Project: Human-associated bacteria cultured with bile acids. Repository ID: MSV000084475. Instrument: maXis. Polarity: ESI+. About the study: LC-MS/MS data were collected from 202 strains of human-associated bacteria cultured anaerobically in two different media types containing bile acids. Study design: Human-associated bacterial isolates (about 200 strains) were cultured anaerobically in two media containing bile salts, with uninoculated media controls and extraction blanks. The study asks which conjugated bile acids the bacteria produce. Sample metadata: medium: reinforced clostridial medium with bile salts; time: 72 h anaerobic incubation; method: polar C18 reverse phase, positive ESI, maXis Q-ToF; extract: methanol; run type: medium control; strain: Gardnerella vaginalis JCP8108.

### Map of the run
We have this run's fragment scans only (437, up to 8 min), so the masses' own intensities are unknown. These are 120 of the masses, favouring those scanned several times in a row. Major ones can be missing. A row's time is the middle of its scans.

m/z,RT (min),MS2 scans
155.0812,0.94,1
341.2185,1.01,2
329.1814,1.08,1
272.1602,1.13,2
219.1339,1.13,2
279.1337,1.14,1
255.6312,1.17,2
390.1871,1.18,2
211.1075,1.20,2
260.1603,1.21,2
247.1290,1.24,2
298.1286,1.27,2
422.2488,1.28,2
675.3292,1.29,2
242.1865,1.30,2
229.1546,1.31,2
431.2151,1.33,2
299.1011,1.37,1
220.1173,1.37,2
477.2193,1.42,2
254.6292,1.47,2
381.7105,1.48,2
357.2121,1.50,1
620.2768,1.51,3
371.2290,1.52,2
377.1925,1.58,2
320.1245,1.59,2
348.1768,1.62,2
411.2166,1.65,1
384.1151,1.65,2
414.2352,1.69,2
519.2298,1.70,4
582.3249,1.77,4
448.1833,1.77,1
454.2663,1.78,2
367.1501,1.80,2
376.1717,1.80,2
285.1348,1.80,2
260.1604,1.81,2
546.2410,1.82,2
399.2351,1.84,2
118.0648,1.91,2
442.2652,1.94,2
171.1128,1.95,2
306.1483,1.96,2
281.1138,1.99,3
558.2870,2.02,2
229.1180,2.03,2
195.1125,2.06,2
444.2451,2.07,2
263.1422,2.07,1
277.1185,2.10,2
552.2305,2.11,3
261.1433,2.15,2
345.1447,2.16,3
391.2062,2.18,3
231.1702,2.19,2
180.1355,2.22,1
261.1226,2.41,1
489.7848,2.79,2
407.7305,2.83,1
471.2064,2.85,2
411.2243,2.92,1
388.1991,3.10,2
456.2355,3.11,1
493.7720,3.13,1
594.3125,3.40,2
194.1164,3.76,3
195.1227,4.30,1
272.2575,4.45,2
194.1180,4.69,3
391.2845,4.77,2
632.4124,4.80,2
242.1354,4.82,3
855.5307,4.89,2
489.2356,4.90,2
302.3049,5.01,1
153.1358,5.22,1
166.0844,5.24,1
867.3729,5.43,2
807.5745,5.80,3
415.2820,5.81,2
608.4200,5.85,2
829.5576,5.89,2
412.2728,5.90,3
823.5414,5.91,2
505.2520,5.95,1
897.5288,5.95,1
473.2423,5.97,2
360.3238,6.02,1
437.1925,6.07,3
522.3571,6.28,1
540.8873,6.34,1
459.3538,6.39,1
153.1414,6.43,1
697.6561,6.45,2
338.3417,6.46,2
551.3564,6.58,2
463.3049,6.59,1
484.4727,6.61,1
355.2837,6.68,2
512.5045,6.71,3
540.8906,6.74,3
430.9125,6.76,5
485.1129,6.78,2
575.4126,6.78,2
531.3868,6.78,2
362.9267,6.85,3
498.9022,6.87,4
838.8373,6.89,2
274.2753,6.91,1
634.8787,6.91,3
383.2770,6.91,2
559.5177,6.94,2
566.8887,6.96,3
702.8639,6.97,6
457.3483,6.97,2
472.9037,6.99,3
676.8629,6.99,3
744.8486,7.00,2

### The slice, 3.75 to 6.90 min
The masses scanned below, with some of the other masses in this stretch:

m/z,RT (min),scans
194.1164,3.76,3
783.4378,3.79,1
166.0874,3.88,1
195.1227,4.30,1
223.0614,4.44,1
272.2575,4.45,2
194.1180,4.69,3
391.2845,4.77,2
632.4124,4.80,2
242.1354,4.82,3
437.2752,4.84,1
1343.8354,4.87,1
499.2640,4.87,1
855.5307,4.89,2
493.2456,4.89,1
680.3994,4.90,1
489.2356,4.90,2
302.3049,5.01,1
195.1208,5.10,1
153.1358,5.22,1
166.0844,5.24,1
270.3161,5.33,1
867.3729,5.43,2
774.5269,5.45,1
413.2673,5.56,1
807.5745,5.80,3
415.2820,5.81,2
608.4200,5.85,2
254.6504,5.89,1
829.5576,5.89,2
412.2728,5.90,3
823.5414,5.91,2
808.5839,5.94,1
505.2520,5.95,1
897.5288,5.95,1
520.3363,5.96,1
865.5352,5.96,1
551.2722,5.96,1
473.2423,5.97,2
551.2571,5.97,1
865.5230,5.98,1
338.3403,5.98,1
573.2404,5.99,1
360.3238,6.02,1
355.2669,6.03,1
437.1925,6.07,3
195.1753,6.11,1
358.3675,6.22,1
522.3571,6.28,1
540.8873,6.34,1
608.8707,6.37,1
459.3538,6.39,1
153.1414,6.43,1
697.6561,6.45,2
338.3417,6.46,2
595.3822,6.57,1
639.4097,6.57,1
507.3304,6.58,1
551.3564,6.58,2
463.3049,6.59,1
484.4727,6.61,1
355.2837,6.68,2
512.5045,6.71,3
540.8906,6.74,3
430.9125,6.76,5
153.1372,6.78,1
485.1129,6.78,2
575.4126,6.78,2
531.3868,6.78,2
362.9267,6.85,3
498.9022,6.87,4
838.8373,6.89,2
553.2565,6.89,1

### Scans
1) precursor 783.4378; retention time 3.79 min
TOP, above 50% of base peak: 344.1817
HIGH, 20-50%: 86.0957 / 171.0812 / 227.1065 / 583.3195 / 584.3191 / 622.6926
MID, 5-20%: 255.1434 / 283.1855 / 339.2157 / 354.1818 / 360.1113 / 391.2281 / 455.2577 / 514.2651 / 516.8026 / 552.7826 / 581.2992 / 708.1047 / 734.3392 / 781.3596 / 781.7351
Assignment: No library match. No formula scored well. By mass alone: 86.0957 C5H12N+.

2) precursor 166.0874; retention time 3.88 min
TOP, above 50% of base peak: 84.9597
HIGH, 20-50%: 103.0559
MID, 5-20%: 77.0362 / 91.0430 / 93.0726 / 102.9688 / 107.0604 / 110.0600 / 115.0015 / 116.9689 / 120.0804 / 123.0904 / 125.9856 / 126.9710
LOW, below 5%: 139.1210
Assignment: Best ion formula, uncertain: C9H12NO2+. This scan alone may not settle the call. Much of the strong signal is not assigned to this ion.

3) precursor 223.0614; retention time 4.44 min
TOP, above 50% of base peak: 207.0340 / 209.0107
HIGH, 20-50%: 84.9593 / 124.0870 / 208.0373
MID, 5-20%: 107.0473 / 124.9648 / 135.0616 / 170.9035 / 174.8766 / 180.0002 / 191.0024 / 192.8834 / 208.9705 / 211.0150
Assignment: Likely iron adduct ion: FeC7H19O4+. This scan alone may not settle the call.

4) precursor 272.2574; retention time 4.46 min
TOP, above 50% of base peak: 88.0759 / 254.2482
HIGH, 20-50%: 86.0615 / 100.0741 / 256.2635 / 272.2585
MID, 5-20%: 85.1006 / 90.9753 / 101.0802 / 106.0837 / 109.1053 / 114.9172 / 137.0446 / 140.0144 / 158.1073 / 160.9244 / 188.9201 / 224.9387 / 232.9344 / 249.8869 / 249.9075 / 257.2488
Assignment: Best ion formula, uncertain: C16H34NO2+.
Annotated peaks: 85.1006 = C6H13+ (C10H21NO2 lost) | 88.0759 = C4H10NO+ (C12H24O lost) | 254.2482 = C16H32NO+ (H2O lost) | 272.2585 = precursor

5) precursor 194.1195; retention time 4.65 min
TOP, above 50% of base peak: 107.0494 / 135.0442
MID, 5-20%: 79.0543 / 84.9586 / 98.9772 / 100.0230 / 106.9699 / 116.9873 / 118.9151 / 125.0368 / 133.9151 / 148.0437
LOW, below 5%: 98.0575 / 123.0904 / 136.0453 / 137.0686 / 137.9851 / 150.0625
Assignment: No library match. No formula scored well. By mass alone: 107.0494 C7H7O+, 79.0543 C6H7+.

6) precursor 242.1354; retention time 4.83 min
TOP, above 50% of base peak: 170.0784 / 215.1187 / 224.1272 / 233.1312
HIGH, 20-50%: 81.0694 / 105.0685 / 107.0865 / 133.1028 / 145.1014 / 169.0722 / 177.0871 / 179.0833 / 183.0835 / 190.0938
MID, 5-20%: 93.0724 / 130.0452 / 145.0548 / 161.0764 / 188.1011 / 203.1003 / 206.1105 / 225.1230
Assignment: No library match. No formula scored well.

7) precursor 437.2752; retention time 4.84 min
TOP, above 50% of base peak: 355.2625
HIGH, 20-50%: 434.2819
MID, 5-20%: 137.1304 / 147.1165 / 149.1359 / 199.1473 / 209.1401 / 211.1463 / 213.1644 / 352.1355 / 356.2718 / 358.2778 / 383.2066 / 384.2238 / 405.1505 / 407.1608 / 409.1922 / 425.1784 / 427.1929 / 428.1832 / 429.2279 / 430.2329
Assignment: Best ion formula, uncertain: C25H41O4S+. This scan alone may not settle the call. Much of the strong signal is not assigned to this ion.

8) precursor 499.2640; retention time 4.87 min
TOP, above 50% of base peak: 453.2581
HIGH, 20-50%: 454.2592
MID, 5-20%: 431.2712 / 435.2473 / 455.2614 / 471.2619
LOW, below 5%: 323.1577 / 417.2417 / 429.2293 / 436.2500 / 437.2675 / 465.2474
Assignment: Best ion formula, uncertain: C27H40NaO7+. This scan alone may not settle the call.

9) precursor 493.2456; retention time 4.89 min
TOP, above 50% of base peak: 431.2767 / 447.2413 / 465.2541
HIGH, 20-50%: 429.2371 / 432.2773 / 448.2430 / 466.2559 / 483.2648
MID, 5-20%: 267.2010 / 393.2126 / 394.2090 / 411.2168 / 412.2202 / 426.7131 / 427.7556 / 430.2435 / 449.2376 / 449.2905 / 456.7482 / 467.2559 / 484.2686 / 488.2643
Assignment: Best ion formula, uncertain: C27H33N4O5+.

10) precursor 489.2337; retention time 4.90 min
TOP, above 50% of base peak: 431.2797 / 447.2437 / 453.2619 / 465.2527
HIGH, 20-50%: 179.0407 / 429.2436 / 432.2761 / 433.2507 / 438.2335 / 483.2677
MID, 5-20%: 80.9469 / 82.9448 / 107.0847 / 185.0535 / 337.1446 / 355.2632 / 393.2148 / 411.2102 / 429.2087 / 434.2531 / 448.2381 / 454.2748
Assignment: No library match. No formula scored well. By mass alone: 107.0847 C8H11+.

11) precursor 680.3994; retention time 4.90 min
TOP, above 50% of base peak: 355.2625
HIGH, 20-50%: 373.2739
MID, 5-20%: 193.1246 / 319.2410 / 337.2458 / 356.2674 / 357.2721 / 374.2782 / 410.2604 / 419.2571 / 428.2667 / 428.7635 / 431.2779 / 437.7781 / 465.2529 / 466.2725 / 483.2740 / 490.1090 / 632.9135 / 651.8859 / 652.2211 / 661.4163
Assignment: Best ion formula, uncertain: C36H58NO11+. This scan alone may not settle the call.
Annotated peaks: 319.2410 = C24H31+ | 355.2625 = C24H35O2+ | 373.2739 = C24H37O3+ | 428.2667 = C22H38NO7+ | 431.2779 = C26H39O5+

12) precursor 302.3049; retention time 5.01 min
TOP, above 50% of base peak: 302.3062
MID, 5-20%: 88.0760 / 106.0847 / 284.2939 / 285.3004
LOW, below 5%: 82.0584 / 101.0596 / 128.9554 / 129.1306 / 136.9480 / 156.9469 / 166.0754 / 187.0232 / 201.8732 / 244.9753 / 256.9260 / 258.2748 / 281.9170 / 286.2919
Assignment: The ion is C18H40NO2+.

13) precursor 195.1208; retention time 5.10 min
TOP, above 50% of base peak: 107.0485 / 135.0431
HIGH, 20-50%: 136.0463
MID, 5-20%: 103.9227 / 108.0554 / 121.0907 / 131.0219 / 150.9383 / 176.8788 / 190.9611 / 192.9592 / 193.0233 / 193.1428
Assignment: The ion is C11H16NO2+. What was isolated is the M+1 isotope of that ion.

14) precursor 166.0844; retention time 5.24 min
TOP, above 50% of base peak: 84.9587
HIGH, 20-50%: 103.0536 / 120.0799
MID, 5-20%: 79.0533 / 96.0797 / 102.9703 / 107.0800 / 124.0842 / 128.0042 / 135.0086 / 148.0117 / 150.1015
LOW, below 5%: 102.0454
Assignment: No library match. No formula scored well. Precursor loses CH2O2 to 120.0799. By mass alone: 120.0799 C8H10N+, 103.0536 C8H7+, 79.0533 C6H7+.

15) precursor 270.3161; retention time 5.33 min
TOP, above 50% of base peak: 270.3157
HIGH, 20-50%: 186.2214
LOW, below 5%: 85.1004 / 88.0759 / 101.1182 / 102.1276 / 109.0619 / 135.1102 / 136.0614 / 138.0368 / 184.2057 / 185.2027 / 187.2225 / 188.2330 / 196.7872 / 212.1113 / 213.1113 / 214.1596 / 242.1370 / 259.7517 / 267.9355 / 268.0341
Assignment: The ion is C18H40N+. Class: Organonitrogen compounds. This scan alone may not settle the call.
Annotated peaks: 85.1004 = C6H13+ (C12H27N lost) | 102.1276 = C6H16N+ (C12H24 lost) | 184.2057 = C12H26N+ (C6H14 lost) | 186.2214 = C12H28N+ (C6H12 lost) | 270.3157 = precursor

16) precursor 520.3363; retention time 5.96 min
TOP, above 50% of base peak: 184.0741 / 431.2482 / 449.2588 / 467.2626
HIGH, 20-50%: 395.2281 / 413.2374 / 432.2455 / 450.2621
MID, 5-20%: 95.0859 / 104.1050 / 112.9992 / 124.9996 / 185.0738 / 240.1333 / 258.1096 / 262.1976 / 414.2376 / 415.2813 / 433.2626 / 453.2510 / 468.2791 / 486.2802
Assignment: The ion is C26H51NO7P+. This scan alone may not settle the call. Much of the strong signal is not assigned to this ion.

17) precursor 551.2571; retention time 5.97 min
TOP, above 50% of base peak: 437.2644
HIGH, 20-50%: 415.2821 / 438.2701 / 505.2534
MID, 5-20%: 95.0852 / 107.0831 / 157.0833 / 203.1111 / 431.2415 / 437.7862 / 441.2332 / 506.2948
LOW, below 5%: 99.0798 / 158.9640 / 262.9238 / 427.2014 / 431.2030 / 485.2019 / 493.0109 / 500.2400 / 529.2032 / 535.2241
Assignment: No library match. Tentative formulas, best first: C31H39N2O5S+ 0.26. Precursor loses CH2O2 to 505.2534. By mass alone: 95.0852 C7H11+.

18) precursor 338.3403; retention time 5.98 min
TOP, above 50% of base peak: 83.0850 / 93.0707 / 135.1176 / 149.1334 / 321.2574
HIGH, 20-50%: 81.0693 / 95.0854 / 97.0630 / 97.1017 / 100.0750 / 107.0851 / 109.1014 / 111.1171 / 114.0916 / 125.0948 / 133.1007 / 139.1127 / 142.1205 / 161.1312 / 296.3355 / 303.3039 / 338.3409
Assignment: Best ion formula, uncertain: C22H44NO+.
Annotated peaks: 81.0693 = C6H9+ | 83.0850 = C6H11+ | 93.0707 = C7H9+ | 95.0854 = C7H11+ | 97.1017 = C7H13+ | 100.0750 = C5H10NO+ | 107.0851 = C8H11+ | 109.1014 = C8H13+ | 111.1171 = C8H15+ | 114.0916 = C6H12NO+ | 133.1007 = C10H13+ | 135.1176 = C10H15+ | 139.1127 = C9H15O+ (C13H29N lost) | 149.1334 = C11H17+ | 303.3039 = C22H39+ (H2O + NH3 lost) | 338.3409 = precursor

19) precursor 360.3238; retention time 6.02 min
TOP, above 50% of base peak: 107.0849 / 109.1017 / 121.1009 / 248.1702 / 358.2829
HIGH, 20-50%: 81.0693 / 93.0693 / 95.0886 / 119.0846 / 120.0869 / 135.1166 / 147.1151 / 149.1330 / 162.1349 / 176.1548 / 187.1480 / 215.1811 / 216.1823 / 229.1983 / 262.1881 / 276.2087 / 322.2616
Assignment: Best ion formula, uncertain: C24H42NO+. This scan alone may not settle the call. Much of the strong signal is not assigned to this ion.

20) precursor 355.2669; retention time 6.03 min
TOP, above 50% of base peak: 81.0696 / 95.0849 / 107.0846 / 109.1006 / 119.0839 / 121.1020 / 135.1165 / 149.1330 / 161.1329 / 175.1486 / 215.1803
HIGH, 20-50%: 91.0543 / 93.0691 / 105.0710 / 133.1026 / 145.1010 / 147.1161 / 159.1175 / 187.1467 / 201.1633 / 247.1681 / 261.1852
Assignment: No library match. Tentative formulas, best first: C21H39O2S+ 0.28. By mass alone: 149.1330 C11H17+, 147.1161 C11H15+, 145.1010 C11H13+, 135.1165 C10H15+, 121.1020 C9H13+, 109.1006 C8H13+, 107.0846 C8H11+, 95.0849 C7H11+, 93.0691 C7H9+, 91.0543 C7H7+, 81.0696 C6H9+.

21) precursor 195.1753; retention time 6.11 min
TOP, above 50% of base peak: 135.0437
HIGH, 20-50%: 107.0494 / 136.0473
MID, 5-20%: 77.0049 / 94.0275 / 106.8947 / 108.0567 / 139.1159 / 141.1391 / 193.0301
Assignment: Ion C13H23O+, likely [M+H]+ of C13H22O; structure open. Much of the strong signal is not assigned to this ion.

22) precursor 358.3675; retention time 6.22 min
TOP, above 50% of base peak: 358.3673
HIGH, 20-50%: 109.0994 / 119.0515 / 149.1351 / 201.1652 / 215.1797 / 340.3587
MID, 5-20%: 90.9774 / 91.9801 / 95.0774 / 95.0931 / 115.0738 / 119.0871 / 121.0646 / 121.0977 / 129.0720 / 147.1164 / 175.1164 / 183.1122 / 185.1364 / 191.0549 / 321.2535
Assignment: Best ion formula, uncertain: C22H48NO2+. Much of the strong signal is not assigned to this ion.

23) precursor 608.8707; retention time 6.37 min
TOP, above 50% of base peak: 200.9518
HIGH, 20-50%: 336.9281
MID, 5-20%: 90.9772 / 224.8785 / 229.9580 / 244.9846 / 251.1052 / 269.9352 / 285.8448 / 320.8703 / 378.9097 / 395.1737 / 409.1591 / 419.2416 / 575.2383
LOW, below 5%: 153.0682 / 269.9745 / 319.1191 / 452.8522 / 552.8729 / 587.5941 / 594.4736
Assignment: Likely inorganic or metal-containing ion. This scan alone may not settle the call.

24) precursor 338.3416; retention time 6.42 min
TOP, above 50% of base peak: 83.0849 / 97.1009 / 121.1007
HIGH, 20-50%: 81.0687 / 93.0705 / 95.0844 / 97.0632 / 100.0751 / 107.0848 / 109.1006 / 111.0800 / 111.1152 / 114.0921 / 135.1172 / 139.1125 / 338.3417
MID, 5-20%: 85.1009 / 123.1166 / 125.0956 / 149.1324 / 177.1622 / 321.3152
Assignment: Ion C22H44NO+, likely [M+H]+ of C22H43NO; structure open. Class: Fatty Acyls.
Annotated peaks: 83.0849 = C6H11+ | 85.1009 = C6H13+ | 93.0705 = C7H9+ | 97.1009 = C7H13+ | 100.0751 = C5H10NO+ | 107.0848 = C8H11+ | 109.1006 = C8H13+ | 111.0800 = C7H11O+ | 114.0921 = C6H12NO+ | 121.1007 = C9H13+ | 123.1166 = C9H15+ | 125.0956 = C8H13O+ | 135.1172 = C10H15+ | 139.1125 = C9H15O+ (C13H29N lost) | 149.1324 = C11H17+ | 321.3152 = C22H41O+ (NH3 lost) | 338.3417 = precursor

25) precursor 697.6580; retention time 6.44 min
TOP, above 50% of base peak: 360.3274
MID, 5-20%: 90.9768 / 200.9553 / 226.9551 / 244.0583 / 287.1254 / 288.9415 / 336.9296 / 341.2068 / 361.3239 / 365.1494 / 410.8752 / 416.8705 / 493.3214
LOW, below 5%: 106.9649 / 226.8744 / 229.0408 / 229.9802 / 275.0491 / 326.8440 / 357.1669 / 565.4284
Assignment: Comes out with scan 24, and together they fit one molecule, C22H43NO, as [M+H]+ there and [2M+Na]+ here. So this ion is probably C44H86N2NaO2+.
Annotated peaks: 360.3274 = C24H42NO+

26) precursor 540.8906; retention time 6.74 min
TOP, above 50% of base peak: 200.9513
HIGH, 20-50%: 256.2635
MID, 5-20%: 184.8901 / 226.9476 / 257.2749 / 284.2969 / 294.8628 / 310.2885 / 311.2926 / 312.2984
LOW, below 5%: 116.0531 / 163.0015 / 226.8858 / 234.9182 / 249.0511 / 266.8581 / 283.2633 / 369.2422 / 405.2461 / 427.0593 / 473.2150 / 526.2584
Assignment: Likely inorganic or metal-containing ion. This scan alone may not settle the call.

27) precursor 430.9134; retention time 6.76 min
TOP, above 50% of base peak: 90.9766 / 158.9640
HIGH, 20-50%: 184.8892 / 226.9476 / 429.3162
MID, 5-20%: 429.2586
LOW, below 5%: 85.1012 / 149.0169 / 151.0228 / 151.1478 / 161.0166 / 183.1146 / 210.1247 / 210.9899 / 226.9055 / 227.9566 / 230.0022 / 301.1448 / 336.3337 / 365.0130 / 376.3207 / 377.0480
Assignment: Likely salt cluster ion.

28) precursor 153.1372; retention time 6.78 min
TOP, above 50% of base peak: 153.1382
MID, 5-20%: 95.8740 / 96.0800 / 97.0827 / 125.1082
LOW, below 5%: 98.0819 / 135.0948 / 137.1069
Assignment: Best ion formula, uncertain: C9H17N2+.
Annotated peaks: 96.0800 = C6H10N+ (C3H7N lost) | 125.1082 = C7H13N2+ (C2H4 lost) | 137.1069 = C8H13N2+ (CH4 lost) | 153.1382 = precursor

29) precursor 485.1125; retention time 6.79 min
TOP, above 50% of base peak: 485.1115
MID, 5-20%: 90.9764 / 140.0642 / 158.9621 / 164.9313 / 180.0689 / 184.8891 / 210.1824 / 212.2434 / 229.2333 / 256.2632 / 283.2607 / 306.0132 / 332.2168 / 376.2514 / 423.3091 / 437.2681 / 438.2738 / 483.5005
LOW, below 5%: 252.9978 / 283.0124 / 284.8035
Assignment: The ion is C23H21F3N2NaO3S+. Another ion of the same compound would help confirm this.

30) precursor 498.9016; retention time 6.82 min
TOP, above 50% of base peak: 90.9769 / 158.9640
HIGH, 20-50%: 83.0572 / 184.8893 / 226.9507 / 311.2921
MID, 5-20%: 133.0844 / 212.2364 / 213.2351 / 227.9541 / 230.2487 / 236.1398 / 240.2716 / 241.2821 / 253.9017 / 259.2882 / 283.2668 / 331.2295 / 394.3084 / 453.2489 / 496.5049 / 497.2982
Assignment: Likely salt cluster ion.

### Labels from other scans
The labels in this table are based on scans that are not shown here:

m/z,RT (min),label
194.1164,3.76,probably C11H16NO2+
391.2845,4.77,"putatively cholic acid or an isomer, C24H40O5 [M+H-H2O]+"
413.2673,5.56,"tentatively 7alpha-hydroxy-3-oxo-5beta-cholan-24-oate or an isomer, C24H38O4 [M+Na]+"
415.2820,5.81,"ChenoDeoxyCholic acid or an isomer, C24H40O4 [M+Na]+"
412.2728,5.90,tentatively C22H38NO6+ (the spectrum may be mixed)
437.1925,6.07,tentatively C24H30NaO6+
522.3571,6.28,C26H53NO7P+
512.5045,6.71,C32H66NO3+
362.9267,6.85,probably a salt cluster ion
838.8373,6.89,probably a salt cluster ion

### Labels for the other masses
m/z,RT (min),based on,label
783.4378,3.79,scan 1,unlabelled
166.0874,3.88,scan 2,tentatively C9H12NO2+ (the spectrum may be mixed)
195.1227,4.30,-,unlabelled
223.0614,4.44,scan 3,probably an iron adduct ion
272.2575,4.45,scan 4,tentatively C16H34NO2+
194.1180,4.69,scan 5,unlabelled
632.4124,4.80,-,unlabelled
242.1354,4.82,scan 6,unlabelled
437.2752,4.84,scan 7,tentatively C25H41O4S+ (the spectrum may be mixed)
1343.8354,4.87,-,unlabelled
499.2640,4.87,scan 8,tentatively C27H40NaO7+
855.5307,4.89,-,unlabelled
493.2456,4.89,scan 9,tentatively C27H33N4O5+
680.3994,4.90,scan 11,tentatively C36H58NO11+
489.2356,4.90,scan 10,unlabelled
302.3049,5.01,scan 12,probably C18H40NO2+
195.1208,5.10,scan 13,perhaps an isotope peak of C11H16NO2+
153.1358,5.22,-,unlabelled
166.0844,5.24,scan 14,unlabelled
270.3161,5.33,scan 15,probably C18H40N+
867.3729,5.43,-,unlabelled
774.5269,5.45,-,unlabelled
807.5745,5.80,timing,probably [2M+Na]+ of the molecule that gives 415.2820 (ChenoDeoxyCholic acid or an isomer)
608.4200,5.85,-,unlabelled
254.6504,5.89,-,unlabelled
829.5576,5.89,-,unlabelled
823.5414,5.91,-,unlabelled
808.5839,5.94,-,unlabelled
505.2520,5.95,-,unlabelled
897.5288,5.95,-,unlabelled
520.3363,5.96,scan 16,probably C26H51NO7P+ (the spectrum may be mixed)
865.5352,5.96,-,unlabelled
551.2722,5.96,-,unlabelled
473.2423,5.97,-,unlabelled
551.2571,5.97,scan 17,unlabelled
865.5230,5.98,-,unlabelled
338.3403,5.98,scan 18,tentatively C22H44NO+
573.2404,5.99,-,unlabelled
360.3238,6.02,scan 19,tentatively C24H42NO+ (the spectrum may be mixed)
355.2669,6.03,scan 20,unlabelled
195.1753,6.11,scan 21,probably C13H22O [M+H]+ (the spectrum may be mixed)
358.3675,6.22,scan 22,tentatively C22H48NO2+ (the spectrum may be mixed)
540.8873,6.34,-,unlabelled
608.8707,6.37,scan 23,probably an inorganic or metal-containing ion
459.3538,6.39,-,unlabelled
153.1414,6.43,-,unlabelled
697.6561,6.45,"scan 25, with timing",probably [2M+Na]+ of the molecule that gives 338.3417 (C22H43NO)
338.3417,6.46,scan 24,probably C22H43NO [M+H]+
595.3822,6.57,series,"likely an ethoxylated polymer, in a series with steps of C2H4O"
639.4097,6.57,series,"likely an ethoxylated polymer, in a series with steps of C2H4O"
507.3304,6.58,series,"likely an ethoxylated polymer, in a series with steps of C2H4O"
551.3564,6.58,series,"likely an ethoxylated polymer, in a series with steps of C2H4O"
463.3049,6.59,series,"likely an ethoxylated polymer, in a series with steps of C2H4O"
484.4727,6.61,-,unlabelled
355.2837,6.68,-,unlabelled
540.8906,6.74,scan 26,probably an inorganic or metal-containing ion
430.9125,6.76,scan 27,probably a salt cluster ion
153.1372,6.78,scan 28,tentatively C9H17N2+
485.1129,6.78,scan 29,probably C23H21F3N2NaO3S+
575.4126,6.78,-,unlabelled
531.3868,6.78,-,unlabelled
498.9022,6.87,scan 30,probably a salt cluster ion
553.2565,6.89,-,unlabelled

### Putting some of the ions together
- At 5.81 min, 2 masses probably come from one molecule, ChenoDeoxyCholic acid or an isomer (C24H40O4): 415.2820 [M+Na]+ and 807.5745 [2M+Na]+.
- At 6.46 min, 2 masses probably come from one molecule, C22H43NO: 338.3417 [M+H]+ and 697.6561 [2M+Na]+.